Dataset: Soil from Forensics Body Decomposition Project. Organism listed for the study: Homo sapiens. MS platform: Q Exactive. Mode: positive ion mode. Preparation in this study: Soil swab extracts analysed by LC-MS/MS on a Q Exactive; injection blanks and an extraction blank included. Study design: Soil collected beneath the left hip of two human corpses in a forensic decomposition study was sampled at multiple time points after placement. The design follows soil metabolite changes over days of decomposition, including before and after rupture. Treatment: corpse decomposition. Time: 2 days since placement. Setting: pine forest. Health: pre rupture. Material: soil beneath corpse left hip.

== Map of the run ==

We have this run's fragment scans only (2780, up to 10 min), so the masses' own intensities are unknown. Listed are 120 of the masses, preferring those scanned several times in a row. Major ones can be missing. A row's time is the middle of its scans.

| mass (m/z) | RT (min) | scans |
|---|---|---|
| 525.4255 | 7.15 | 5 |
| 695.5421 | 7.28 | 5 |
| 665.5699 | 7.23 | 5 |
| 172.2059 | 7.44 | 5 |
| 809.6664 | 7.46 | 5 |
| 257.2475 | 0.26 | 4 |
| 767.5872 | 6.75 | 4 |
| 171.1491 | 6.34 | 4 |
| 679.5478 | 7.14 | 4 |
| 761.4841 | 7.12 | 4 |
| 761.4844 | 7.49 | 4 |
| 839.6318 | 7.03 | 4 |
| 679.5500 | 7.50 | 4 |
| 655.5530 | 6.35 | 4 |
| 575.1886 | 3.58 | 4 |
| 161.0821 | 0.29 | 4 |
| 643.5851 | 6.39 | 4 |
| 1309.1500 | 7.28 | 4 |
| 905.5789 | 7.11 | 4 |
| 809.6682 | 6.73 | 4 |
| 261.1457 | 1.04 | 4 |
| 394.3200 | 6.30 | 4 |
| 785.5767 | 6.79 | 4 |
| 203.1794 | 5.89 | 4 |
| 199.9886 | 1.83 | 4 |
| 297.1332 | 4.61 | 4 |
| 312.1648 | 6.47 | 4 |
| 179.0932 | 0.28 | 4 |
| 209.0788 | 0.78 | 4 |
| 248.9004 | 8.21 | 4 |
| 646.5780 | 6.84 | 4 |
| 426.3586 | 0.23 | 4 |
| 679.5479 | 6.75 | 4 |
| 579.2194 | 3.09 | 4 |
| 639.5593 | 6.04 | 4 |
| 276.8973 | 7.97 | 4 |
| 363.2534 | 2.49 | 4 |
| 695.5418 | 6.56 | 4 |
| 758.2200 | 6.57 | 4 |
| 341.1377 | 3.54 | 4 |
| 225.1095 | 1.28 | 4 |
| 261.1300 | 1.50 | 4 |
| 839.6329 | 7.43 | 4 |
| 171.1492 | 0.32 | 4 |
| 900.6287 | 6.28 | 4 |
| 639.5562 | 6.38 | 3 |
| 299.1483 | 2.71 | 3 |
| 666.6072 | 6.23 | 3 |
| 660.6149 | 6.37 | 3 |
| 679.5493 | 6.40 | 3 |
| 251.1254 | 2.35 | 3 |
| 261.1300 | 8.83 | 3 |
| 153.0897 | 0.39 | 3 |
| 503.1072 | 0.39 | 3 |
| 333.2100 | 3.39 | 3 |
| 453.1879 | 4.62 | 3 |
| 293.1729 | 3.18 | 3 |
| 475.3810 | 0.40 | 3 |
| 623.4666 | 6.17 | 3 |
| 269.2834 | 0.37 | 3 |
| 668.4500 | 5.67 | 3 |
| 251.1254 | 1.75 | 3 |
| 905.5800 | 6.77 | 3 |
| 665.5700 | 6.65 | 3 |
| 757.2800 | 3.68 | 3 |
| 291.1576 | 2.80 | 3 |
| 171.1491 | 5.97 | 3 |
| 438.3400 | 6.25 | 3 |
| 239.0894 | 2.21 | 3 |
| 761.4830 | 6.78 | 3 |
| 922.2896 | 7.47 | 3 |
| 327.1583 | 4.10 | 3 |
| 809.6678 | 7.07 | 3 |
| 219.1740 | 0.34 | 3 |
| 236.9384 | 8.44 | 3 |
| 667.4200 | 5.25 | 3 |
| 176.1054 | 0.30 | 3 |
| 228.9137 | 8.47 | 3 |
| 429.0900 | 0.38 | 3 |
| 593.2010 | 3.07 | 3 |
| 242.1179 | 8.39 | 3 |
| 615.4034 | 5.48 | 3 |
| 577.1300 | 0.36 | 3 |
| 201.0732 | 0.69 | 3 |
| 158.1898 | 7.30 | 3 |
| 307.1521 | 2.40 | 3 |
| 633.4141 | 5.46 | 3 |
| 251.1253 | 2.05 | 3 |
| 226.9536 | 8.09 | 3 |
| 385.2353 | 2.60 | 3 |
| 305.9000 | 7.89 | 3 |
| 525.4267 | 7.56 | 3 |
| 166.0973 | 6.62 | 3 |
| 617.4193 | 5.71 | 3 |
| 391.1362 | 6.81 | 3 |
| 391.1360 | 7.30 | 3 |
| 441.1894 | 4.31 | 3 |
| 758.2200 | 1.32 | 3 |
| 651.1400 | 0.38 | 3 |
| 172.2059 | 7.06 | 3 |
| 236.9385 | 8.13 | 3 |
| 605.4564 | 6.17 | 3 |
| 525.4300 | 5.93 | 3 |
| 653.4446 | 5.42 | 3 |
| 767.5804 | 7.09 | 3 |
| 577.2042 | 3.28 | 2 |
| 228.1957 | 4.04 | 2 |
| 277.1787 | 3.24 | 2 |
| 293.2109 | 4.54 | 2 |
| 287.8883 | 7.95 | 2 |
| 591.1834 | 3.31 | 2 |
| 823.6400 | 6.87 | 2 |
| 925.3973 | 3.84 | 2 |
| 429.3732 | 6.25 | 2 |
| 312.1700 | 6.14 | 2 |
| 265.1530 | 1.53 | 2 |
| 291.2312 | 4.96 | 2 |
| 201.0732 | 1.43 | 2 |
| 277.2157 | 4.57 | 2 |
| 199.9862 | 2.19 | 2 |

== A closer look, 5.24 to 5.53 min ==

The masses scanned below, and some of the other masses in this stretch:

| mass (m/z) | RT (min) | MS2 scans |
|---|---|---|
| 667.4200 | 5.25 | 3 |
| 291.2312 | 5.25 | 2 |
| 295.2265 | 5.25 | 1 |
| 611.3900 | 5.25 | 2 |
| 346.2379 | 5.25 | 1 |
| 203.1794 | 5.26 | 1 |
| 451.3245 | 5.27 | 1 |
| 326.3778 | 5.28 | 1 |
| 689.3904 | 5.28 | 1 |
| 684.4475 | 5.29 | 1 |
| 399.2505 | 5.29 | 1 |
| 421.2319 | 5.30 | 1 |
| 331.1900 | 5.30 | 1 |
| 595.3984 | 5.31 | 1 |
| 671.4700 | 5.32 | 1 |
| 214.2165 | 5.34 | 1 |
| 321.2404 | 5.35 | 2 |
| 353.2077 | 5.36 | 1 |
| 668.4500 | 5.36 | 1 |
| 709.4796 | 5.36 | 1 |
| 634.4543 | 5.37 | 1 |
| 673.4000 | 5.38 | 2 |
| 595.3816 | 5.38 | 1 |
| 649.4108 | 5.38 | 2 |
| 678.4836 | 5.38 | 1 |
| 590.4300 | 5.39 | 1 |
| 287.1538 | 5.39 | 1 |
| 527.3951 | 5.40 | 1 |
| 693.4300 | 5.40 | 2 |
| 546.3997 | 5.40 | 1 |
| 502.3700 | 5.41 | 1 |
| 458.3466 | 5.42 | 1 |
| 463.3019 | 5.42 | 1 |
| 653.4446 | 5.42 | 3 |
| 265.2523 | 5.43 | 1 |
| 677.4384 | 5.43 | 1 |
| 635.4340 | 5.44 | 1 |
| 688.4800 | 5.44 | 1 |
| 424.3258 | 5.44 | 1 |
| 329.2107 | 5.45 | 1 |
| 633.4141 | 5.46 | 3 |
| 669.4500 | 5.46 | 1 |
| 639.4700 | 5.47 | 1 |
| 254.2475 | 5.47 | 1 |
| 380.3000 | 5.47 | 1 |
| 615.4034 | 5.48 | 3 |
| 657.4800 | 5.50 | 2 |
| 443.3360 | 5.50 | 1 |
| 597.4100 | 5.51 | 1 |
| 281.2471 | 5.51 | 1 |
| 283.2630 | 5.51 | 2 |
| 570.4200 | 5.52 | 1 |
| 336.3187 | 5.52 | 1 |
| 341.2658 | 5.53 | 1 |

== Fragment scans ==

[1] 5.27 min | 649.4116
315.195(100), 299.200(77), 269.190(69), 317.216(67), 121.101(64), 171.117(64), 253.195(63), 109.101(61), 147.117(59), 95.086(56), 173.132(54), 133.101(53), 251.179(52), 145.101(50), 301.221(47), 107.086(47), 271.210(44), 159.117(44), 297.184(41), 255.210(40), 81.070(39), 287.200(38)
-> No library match. Formula: undetermined. Low-mass fragments fit 173.132 C13H17+, 171.117 C13H15+, 159.117 C12H15+, 147.117 C11H15+, 145.101 C11H13+, 133.101 C10H13+, 121.101 C9H13+, 109.101 C8H13+, 107.086 C8H11+, 95.086 C7H11+, 81.070 C6H9+.

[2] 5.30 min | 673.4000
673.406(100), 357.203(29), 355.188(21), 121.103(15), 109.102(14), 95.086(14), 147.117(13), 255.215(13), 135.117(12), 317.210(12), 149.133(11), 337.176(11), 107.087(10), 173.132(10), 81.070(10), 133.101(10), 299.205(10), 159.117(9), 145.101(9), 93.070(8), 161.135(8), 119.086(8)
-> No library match. Formula: undetermined. Low-mass fragments fit 173.132 C13H17+, 159.117 C12H15+, 149.133 C11H17+, 147.117 C11H15+, 145.101 C11H13+, 135.117 C10H15+, 133.101 C10H13+, 119.086 C9H11+, 109.102 C8H13+, 95.086 C7H11+, 93.070 C7H9+, 81.070 C6H9+.

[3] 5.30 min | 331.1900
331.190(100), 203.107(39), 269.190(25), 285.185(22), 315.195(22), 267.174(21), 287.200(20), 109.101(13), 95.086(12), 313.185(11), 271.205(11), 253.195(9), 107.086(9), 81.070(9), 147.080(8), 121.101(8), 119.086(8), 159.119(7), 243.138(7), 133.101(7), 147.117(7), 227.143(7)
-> Composition C20H27O4+; not identified further.
Fragment ions:
331.190 C20H27O4+ (precursor)
287.200 C19H27O2+ (CO2 lost)
285.185 C19H25O2+ (CH2O2 lost)
269.190 C19H25O+ (CH2O3 lost)
267.174 C19H23O+ (CH2O2 + H2O lost)
253.195 C19H25+ (CH2O4 lost)
243.138 C16H19O2+ (C4H8O2 lost)
227.143 C16H19O+
203.107 C13H15O2+
147.117 C11H15+
147.080 C10H11O+
133.101 C10H13+
121.101 C9H13+
119.086 C9H11+
109.101 C8H13+
107.086 C8H11+
95.086 C7H11+
81.070 C6H9+

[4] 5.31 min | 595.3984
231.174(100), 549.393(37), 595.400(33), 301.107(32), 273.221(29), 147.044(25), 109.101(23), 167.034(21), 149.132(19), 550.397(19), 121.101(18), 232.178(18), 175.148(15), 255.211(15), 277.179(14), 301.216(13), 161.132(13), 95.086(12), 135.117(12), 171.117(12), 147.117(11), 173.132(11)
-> Composition C37H55O6+; not identified further.
Fragment ions:
595.400 C37H55O6+ (precursor)
549.393 C36H53O4+ (CH2O2 lost)
301.216 C20H29O2+
301.107 C17H17O5+
277.179 C17H25O3+
273.221 C19H29O+
255.211 C19H27+
231.174 C16H23O+
175.148 C13H19+
173.132 C13H17+
171.117 C13H15+
167.034 C8H7O4+
161.132 C12H17+
149.132 C11H17+
147.117 C11H15+
147.044 C9H7O2+
135.117 C10H15+
121.101 C9H13+
109.101 C8H13+
95.086 C7H11+

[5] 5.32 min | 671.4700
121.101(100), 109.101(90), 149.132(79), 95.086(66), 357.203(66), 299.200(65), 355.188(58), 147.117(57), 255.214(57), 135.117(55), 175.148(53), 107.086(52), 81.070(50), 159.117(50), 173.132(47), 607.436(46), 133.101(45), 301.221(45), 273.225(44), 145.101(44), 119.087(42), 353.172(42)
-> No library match. Formula: undetermined. Low-mass fragments fit 173.132 C13H17+, 159.117 C12H15+, 149.132 C11H17+, 147.117 C11H15+, 145.101 C11H13+, 135.117 C10H15+, 133.101 C10H13+, 121.101 C9H13+, 109.101 C8H13+, 107.086 C8H11+, 95.086 C7H11+, 81.070 C6H9+.

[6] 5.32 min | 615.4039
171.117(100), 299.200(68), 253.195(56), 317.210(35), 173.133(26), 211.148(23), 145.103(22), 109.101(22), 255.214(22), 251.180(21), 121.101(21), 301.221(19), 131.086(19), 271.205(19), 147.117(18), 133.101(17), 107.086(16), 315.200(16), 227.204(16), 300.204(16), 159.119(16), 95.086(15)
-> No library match. Formula candidates: C32H59N2O7S+ 0.19. Low-mass fragments fit 173.133 C13H17+, 171.117 C13H15+, 147.117 C11H15+, 133.101 C10H13+, 131.086 C10H11+, 121.101 C9H13+, 109.101 C8H13+, 107.086 C8H11+, 95.086 C7H11+.

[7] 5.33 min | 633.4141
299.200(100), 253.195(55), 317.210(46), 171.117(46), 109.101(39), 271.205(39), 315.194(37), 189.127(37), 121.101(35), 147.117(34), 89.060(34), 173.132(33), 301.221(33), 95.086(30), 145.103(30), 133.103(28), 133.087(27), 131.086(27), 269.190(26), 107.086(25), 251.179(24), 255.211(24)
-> Ion formula probably C40H57O6+.
Fragment ions:
317.210 C20H29O3+
315.194 C20H27O3+
299.200 C20H27O2+
271.205 C19H27O+
269.190 C19H25O+
255.211 C19H27+
253.195 C19H25+
251.179 C19H23+
189.127 C13H17O+
173.132 C13H17+
171.117 C13H15+
147.117 C11H15+
131.086 C10H11+
121.101 C9H13+
109.101 C8H13+
107.086 C8H11+
95.086 C7H11+

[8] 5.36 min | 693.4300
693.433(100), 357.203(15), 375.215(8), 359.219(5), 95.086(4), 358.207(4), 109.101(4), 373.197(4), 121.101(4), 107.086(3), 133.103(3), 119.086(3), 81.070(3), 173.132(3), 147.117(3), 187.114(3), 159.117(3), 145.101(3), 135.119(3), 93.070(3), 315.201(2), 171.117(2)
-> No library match. Formula: undetermined. Low-mass fragments fit 173.132 C13H17+, 171.117 C13H15+, 159.117 C12H15+, 147.117 C11H15+, 145.101 C11H13+, 121.101 C9H13+, 119.086 C9H11+, 109.101 C8H13+, 107.086 C8H11+, 95.086 C7H11+, 93.070 C7H9+, 81.070 C6H9+.

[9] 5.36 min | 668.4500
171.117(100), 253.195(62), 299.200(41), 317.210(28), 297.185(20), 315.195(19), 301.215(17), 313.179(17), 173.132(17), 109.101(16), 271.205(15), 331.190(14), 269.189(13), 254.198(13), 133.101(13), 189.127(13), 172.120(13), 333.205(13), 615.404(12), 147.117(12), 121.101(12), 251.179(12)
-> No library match. Formula candidates: C40H62NO7+ 0.18. Low-mass fragments fit 173.132 C13H17+, 171.117 C13H15+, 147.117 C11H15+, 133.101 C10H13+, 121.101 C9H13+, 109.101 C8H13+.

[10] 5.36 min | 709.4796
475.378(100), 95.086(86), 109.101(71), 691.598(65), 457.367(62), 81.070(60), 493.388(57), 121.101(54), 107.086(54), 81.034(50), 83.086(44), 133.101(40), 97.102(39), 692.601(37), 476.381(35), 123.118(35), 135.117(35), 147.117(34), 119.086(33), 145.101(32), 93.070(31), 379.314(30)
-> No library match. Formula: undetermined. Low-mass fragments fit 147.117 C11H15+, 145.101 C11H13+, 135.117 C10H15+, 133.101 C10H13+, 121.101 C9H13+, 119.086 C9H11+, 109.101 C8H13+, 107.086 C8H11+, 97.102 C7H13+, 95.086 C7H11+, 93.070 C7H9+, 83.086 C6H11+, 81.070 C6H9+, 81.034 C5H5O+.

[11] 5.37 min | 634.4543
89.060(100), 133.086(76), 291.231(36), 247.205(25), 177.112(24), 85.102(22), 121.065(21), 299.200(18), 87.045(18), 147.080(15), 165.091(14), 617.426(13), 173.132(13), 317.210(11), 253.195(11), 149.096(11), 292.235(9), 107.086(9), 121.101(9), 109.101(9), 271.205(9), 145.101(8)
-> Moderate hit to Nonoxynol-9, CCCCCCCCCc1ccc(OCCOCCOCCOCCOCCOCCOCCOCCOCCO)cc1; C33H60O10 as [M+NH4]+. The formula is firmer than the structure.
Fragment ions:
617.426 C33H61O10+ (NH3 lost)
291.231 C19H31O2+
247.205 C17H27O+
177.112 C8H17O4+
165.091 C10H13O2+
149.096 C10H13O+
147.080 C10H11O+
133.086 C6H13O3+
121.065 C8H9O+
89.060 C4H9O2+
87.045 C4H7O2+
85.102 C6H13+

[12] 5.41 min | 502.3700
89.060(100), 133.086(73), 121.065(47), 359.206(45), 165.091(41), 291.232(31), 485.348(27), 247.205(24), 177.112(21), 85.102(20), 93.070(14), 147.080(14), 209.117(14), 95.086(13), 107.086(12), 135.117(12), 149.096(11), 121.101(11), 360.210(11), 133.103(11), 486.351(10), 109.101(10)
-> Likely formula C27H48O7 ([M+NH4]+, ion C27H52NO7+).
Fragment ions:
485.348 C27H49O7+ (NH3 lost)
359.206 C18H31O7+
247.205 C17H27O+
209.117 C12H17O3+
165.091 C10H13O2+
149.096 C10H13O+
147.080 C10H11O+
135.117 C10H15+
121.101 C9H13+
121.065 C8H9O+
109.101 C8H13+
107.086 C8H11+
95.086 C7H11+
93.070 C7H9+
85.102 C6H13+
Possible structures for C27H48O7 [M+NH4]+ (probability):
CCCCCCC(C)(C)c1ccc(OCCOCCOCCOCCOCCOCCO)cc1 21%
CCCCCCCCCc1ccc(OCCOCCOCCOCCOCCOCCO)cc1 14%
other 65%

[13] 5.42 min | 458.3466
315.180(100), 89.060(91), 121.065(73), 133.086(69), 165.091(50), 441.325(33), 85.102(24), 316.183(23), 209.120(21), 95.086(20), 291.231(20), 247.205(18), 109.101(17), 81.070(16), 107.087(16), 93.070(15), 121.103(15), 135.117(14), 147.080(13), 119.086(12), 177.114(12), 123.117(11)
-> Composition C25H48NO6+; not identified further. Class: Benzene and substituted derivatives.
Fragment ions:
315.180 C16H27O6+
247.205 C17H27O+
209.120 C15H15N+•
165.091 C10H13O2+
147.080 C10H11O+
135.117 C10H15+
123.117 C9H15+
121.065 C8H9O+
119.086 C9H11+
109.101 C8H13+
95.086 C7H11+
93.070 C7H9+
85.102 C6H13+
81.070 C6H9+

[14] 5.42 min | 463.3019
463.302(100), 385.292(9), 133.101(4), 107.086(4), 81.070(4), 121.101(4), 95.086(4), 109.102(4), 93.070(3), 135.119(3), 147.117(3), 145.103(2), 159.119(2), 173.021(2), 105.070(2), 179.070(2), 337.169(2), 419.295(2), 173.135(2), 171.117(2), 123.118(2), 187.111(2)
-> Composition C25H44NaO6+; not identified further. This ion alone may not settle the call.
Fragment ions:
463.302 C25H44NaO6+ (precursor)
187.111 C13H15O+
179.070 C10H11O3+
171.117 C13H15+
147.117 C11H15+
133.101 C10H13+
121.101 C9H13+
109.102 C8H13+
107.086 C8H11+
105.070 C8H9+
95.086 C7H11+
93.070 C7H9+
81.070 C6H9+

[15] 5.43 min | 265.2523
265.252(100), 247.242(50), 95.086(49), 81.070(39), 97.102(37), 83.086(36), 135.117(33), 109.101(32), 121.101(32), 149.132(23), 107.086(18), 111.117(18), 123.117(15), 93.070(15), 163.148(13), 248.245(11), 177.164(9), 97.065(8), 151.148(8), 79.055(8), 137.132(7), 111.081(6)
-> Composition C18H33O+; not identified further. Class: Fatty Acyls.
Fragment ions:
265.252 C18H33O+ (precursor)
247.242 C18H31+ (H2O lost)
177.164 C13H21+ (C5H12O lost)
163.148 C12H19+
151.148 C11H19+
149.132 C11H17+
137.132 C10H17+
135.117 C10H15+
123.117 C9H15+
121.101 C9H13+
111.117 C8H15+
111.081 C7H11O+
109.101 C8H13+
107.086 C8H11+
97.102 C7H13+
97.065 C6H9O+
95.086 C7H11+
93.070 C7H9+
83.086 C6H11+
81.070 C6H9+
79.055 C6H7+

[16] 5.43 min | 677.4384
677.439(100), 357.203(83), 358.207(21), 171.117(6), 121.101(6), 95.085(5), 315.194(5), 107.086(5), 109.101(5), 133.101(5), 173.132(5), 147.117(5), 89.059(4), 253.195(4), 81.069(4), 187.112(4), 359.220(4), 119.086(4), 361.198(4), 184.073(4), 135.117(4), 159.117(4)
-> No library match. Formula candidates: C35H66O10P+ 0.41. Low-mass fragments fit 173.132 C13H17+, 171.117 C13H15+, 147.117 C11H15+, 133.101 C10H13+, 121.101 C9H13+, 109.101 C8H13+, 107.086 C8H11+, 81.069 C6H9+.

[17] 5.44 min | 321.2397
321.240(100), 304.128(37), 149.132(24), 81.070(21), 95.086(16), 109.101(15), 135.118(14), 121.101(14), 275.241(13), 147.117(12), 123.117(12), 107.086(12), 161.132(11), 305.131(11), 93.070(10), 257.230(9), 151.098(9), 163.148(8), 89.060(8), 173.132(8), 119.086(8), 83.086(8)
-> Likely formula C18H34O3 ([M+Na]+, ion C18H34NaO3+).
Fragment ions:
321.240 C18H34NaO3+ (precursor)
173.132 C13H17+
163.148 C12H19+
161.132 C12H17+
149.132 C11H17+
147.117 C11H15+
123.117 C9H15+
121.101 C9H13+
119.086 C9H11+
109.101 C8H13+
107.086 C8H11+
95.086 C7H11+
93.070 C7H9+
83.086 C6H11+
81.070 C6H9+

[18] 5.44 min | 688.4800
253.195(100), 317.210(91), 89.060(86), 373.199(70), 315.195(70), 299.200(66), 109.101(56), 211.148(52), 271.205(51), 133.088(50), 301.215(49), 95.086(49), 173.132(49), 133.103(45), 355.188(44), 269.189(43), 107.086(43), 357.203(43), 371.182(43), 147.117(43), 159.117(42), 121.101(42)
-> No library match. Formula: undetermined. Low-mass fragments fit 173.132 C13H17+, 159.117 C12H15+, 147.117 C11H15+, 121.101 C9H13+, 109.101 C8H13+, 107.086 C8H11+, 95.086 C7H11+, 89.060 C4H9O2+. Commonly read as 89.060 (polyethylene glycol unit), though other structures fit.

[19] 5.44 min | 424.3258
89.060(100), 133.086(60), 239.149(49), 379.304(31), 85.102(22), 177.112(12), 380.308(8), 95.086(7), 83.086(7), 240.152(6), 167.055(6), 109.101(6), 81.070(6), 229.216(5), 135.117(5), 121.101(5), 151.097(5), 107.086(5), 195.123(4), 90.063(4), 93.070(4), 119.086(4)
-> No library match. Formula candidates: C21H46NO7+ 0.67. If right, neutral C21H42O7, [M+NH4]+. Assuming C21H46NO7+: fragment formulas: 379.304 C20H43O6+, 239.149 C10H23O6+, 229.216 C14H29O2+, 195.123 C8H19O5+, 177.112 C8H17O4+, 167.055 C5H11O6+, 151.097 C6H15O4+, 135.117 C10H15+, 133.086 C6H13O3+, 121.101 C9H13+, 119.086 C9H11+, 109.101 C8H13+, 107.086 C8H11+, 95.086 C7H11+, 93.070 C7H9+, 89.060 C4H9O2+, 85.102 C6H13+, 83.086 C6H11+, 81.070 C6H9+. Neutral losses: CH3NO to 379.304.

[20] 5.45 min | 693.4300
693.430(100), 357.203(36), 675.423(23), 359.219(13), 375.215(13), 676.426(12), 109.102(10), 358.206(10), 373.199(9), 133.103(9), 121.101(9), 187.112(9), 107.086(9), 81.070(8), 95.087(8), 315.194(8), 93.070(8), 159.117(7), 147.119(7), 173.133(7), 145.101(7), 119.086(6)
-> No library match. Formula: undetermined. Neutral losses: H2O to 675.423. Low-mass fragments fit 173.133 C13H17+, 159.117 C12H15+, 145.101 C11H13+, 121.101 C9H13+, 119.086 C9H11+, 109.102 C8H13+, 107.086 C8H11+, 93.070 C7H9+, 81.070 C6H9+.

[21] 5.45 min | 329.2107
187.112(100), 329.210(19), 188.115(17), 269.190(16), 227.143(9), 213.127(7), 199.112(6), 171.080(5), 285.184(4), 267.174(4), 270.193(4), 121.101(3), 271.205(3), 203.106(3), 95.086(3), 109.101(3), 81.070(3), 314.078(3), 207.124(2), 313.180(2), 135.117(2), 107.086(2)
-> [M+H]+ of C21H28O3; a weak lead is methyl 7-oxodehydroabietate, COC(=O)C1(C)CCCC2(C)c3ccc(C(C)C)cc3C(=O)CC12 or something close to it.
Fragment ions:
329.210 C21H29O3+ (precursor)
269.190 C19H25O+ (C2H4O2 lost)
227.143 C16H19O+
213.127 C15H17O+
199.112 C14H15O+
187.112 C13H15O+
171.080 C12H11O+
Possible structures for C21H28O3 [M+H]+ (probability):
methyl 7-oxodehydroabietate, COC(=O)C1(C)CCCC2(C)c3ccc(C(C)C)cc3C(=O)CC12 36%
COC(=O)C1(C)CCCC2(C)c3cc(O)c(C(C)C)cc3C=CC12 6%
C=C(C)c1cc(O)cc2c1CCC1C(C)(C(=O)OC)CCCC21C 5%
other 53%

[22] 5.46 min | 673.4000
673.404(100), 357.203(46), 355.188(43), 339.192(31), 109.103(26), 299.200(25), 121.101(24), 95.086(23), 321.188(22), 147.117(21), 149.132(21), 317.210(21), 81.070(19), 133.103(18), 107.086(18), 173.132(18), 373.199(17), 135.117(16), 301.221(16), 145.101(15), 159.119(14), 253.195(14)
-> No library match. Formula: undetermined. Low-mass fragments fit 173.132 C13H17+, 149.132 C11H17+, 147.117 C11H15+, 145.101 C11H13+, 135.117 C10H15+, 121.101 C9H13+, 107.086 C8H11+, 95.086 C7H11+, 81.070 C6H9+.

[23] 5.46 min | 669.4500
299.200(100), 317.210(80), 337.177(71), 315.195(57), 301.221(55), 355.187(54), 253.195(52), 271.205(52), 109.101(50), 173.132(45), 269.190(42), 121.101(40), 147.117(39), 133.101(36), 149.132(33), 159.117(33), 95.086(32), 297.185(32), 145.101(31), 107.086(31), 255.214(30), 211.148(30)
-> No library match. Formula candidates: C37H66O8P+ 0.51. If right, neutral C37H65O8P, [M+H]+. Assuming C37H66O8P+: assigned product ions: 355.187 C15H32O7P+, 337.177 C15H30O6P+, 317.210 C20H29O3+, 315.195 C20H27O3+, 299.200 C20H27O2+, 297.185 C20H25O2+, 271.205 C19H27O+, 269.190 C19H25O+, 253.195 C19H25+, 211.148 C16H19+, 173.132 C13H17+, 159.117 C12H15+, 149.132 C11H17+, 147.117 C11H15+, 145.101 C11H13+, 133.101 C10H13+, 121.101 C9H13+, 109.101 C8H13+, 107.086 C8H11+, 95.086 C7H11+.

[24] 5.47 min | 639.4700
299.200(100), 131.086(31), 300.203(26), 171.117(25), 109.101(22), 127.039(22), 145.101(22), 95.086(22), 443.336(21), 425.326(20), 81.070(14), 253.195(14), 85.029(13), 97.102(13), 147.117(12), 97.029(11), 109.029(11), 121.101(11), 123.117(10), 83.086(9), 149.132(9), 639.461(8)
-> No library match. Formula candidates: C32H68N2O8P+ 0.47. Low-mass fragments fit 171.117 C13H15+, 149.132 C11H17+, 147.117 C11H15+, 145.101 C11H13+, 131.086 C10H11+, 127.039 C6H7O3+, 123.117 C9H15+, 121.101 C9H13+, 109.101 C8H13+, 109.029 C6H5O2+, 97.102 C7H13+, 97.029 C5H5O2+, 95.086 C7H11+, 85.029 C4H5O2+, 83.086 C6H11+, 81.070 C6H9+.

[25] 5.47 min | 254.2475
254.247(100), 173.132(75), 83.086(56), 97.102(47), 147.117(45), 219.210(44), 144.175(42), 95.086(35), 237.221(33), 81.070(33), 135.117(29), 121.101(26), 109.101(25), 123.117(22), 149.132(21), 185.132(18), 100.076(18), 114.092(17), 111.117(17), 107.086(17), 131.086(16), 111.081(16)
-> Likely formula C16H31NO ([M+H]+, ion C16H32NO+).
Fragment ions:
254.247 C16H32NO+ (precursor)
237.221 C16H29O+ (NH3 lost)
219.210 C16H27+ (H2O + NH3 lost)
144.175 C9H22N+
135.117 C10H15+
123.117 C9H15+
121.101 C9H13+
114.092 C6H12NO+
111.117 C8H15+
111.081 C7H11O+
109.101 C8H13+
107.086 C8H11+
100.076 C5H10NO+
97.102 C7H13+
95.086 C7H11+
83.086 C6H11+
81.070 C6H9+

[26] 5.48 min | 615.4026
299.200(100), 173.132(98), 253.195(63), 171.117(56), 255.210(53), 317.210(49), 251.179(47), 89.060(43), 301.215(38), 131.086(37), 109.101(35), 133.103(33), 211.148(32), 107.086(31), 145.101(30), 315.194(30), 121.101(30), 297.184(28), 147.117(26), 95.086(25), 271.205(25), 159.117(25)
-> Ion formula probably C40H55O5+. This ion alone may not settle the call.
Fragment ions:
317.210 C20H29O3+
301.215 C20H29O2+
299.200 C20H27O2+
297.184 C20H25O2+
271.205 C19H27O+
255.210 C19H27+
253.195 C19H25+
251.179 C19H23+
211.148 C16H19+
173.132 C13H17+
171.117 C13H15+
159.117 C12H15+
147.117 C11H15+
145.101 C11H13+
131.086 C10H11+
121.101 C9H13+
109.101 C8H13+
107.086 C8H11+
95.086 C7H11+

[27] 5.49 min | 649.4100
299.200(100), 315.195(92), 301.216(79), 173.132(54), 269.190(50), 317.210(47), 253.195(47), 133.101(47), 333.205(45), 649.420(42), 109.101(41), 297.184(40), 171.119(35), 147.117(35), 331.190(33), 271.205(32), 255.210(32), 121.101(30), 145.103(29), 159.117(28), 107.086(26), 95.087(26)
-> [M+H]+ of C40H56O7; a weak lead is Eucalyptolic acid, COc1cc(C=CC(=O)OC2C(O)CC3(C)C(CCC4(C)C3CC=C3C5CC(C)(C)CCC5(C(=O)O)CCC34C)C2(C)C)ccc1O or something close to it. A better scan would help confirm this.
Fragment ions:
333.205 C20H29O4+
331.190 C20H27O4+
317.210 C20H29O3+
315.195 C20H27O3+
301.216 C20H29O2+
299.200 C20H27O2+
297.184 C20H25O2+
271.205 C19H27O+
269.190 C19H25O+
255.210 C19H27+
253.195 C19H25+
173.132 C13H17+
159.117 C12H15+
147.117 C11H15+
133.101 C10H13+
121.101 C9H13+
109.101 C8H13+
107.086 C8H11+

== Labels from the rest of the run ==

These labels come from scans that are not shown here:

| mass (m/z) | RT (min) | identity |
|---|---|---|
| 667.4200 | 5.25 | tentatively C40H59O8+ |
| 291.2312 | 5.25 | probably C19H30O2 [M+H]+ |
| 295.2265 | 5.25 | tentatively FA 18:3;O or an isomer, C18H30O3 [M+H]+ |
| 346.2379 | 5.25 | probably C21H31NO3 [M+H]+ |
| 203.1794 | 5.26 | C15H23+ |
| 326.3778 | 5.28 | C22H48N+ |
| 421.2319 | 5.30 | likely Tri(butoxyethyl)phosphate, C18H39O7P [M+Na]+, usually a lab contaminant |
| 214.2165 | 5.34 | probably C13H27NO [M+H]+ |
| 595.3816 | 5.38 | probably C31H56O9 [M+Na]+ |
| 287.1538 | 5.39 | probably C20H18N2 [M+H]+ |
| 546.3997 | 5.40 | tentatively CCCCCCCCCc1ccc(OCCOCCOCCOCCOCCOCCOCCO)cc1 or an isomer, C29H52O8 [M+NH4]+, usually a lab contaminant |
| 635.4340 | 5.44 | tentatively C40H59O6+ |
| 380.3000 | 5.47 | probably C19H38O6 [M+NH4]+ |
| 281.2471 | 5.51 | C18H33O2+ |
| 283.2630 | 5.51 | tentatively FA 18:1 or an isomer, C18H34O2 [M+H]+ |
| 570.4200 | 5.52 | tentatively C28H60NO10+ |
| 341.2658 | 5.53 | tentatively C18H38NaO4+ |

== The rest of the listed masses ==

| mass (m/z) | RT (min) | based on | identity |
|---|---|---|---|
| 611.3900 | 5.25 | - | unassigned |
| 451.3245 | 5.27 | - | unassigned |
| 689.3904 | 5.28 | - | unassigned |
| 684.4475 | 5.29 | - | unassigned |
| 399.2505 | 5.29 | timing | probably [M+H]+ of the molecule that gives 421.2319 (likely Tri(butoxyethyl)phosphate), usually a lab contaminant |
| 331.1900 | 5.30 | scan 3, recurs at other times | C20H27O4+ (perhaps background, or a peak's tail) |
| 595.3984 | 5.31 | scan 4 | C37H55O6+ |
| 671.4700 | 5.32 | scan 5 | unassigned |
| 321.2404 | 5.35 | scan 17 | probably C18H34O3 [M+Na]+ |
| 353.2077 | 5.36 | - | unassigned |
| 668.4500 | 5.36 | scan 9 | unassigned |
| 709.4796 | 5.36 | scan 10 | unassigned |
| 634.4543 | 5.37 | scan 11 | tentatively Nonoxynol-9 or an isomer, C33H60O10 [M+NH4]+, usually a lab contaminant |
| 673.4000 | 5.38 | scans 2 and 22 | unassigned |
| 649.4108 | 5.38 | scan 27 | tentatively Eucalyptolic acid or an isomer, C40H56O7 [M+H]+ |
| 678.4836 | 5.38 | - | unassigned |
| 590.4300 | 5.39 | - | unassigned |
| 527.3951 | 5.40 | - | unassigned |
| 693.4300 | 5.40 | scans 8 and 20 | unassigned |
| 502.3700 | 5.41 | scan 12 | probably C27H48O7 [M+NH4]+ |
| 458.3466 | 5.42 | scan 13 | C25H48NO6+ |
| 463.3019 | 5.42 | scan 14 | probably C25H44NaO6+ |
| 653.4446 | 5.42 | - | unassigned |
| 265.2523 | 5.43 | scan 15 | C18H33O+ |
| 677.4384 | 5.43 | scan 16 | unassigned |
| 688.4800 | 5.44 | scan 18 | unassigned |
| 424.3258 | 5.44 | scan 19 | unassigned |
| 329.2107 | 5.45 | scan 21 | tentatively methyl 7-oxodehydroabietate or an isomer, C21H28O3 [M+H]+ |
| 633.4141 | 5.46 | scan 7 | tentatively C40H57O6+ |
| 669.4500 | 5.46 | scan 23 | unassigned |
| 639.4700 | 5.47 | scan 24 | unassigned |
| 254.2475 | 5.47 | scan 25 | probably C16H31NO [M+H]+ |
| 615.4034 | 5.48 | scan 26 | tentatively C40H55O5+ |
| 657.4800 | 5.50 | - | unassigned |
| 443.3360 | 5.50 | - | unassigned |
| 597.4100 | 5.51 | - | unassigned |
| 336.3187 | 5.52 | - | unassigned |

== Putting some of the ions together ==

- At 5.30 min, 2 masses probably come from one molecule, likely Tri(butoxyethyl)phosphate (C18H39O7P), usually a lab contaminant: 421.2319 [M+Na]+ and 399.2505 [M+H]+.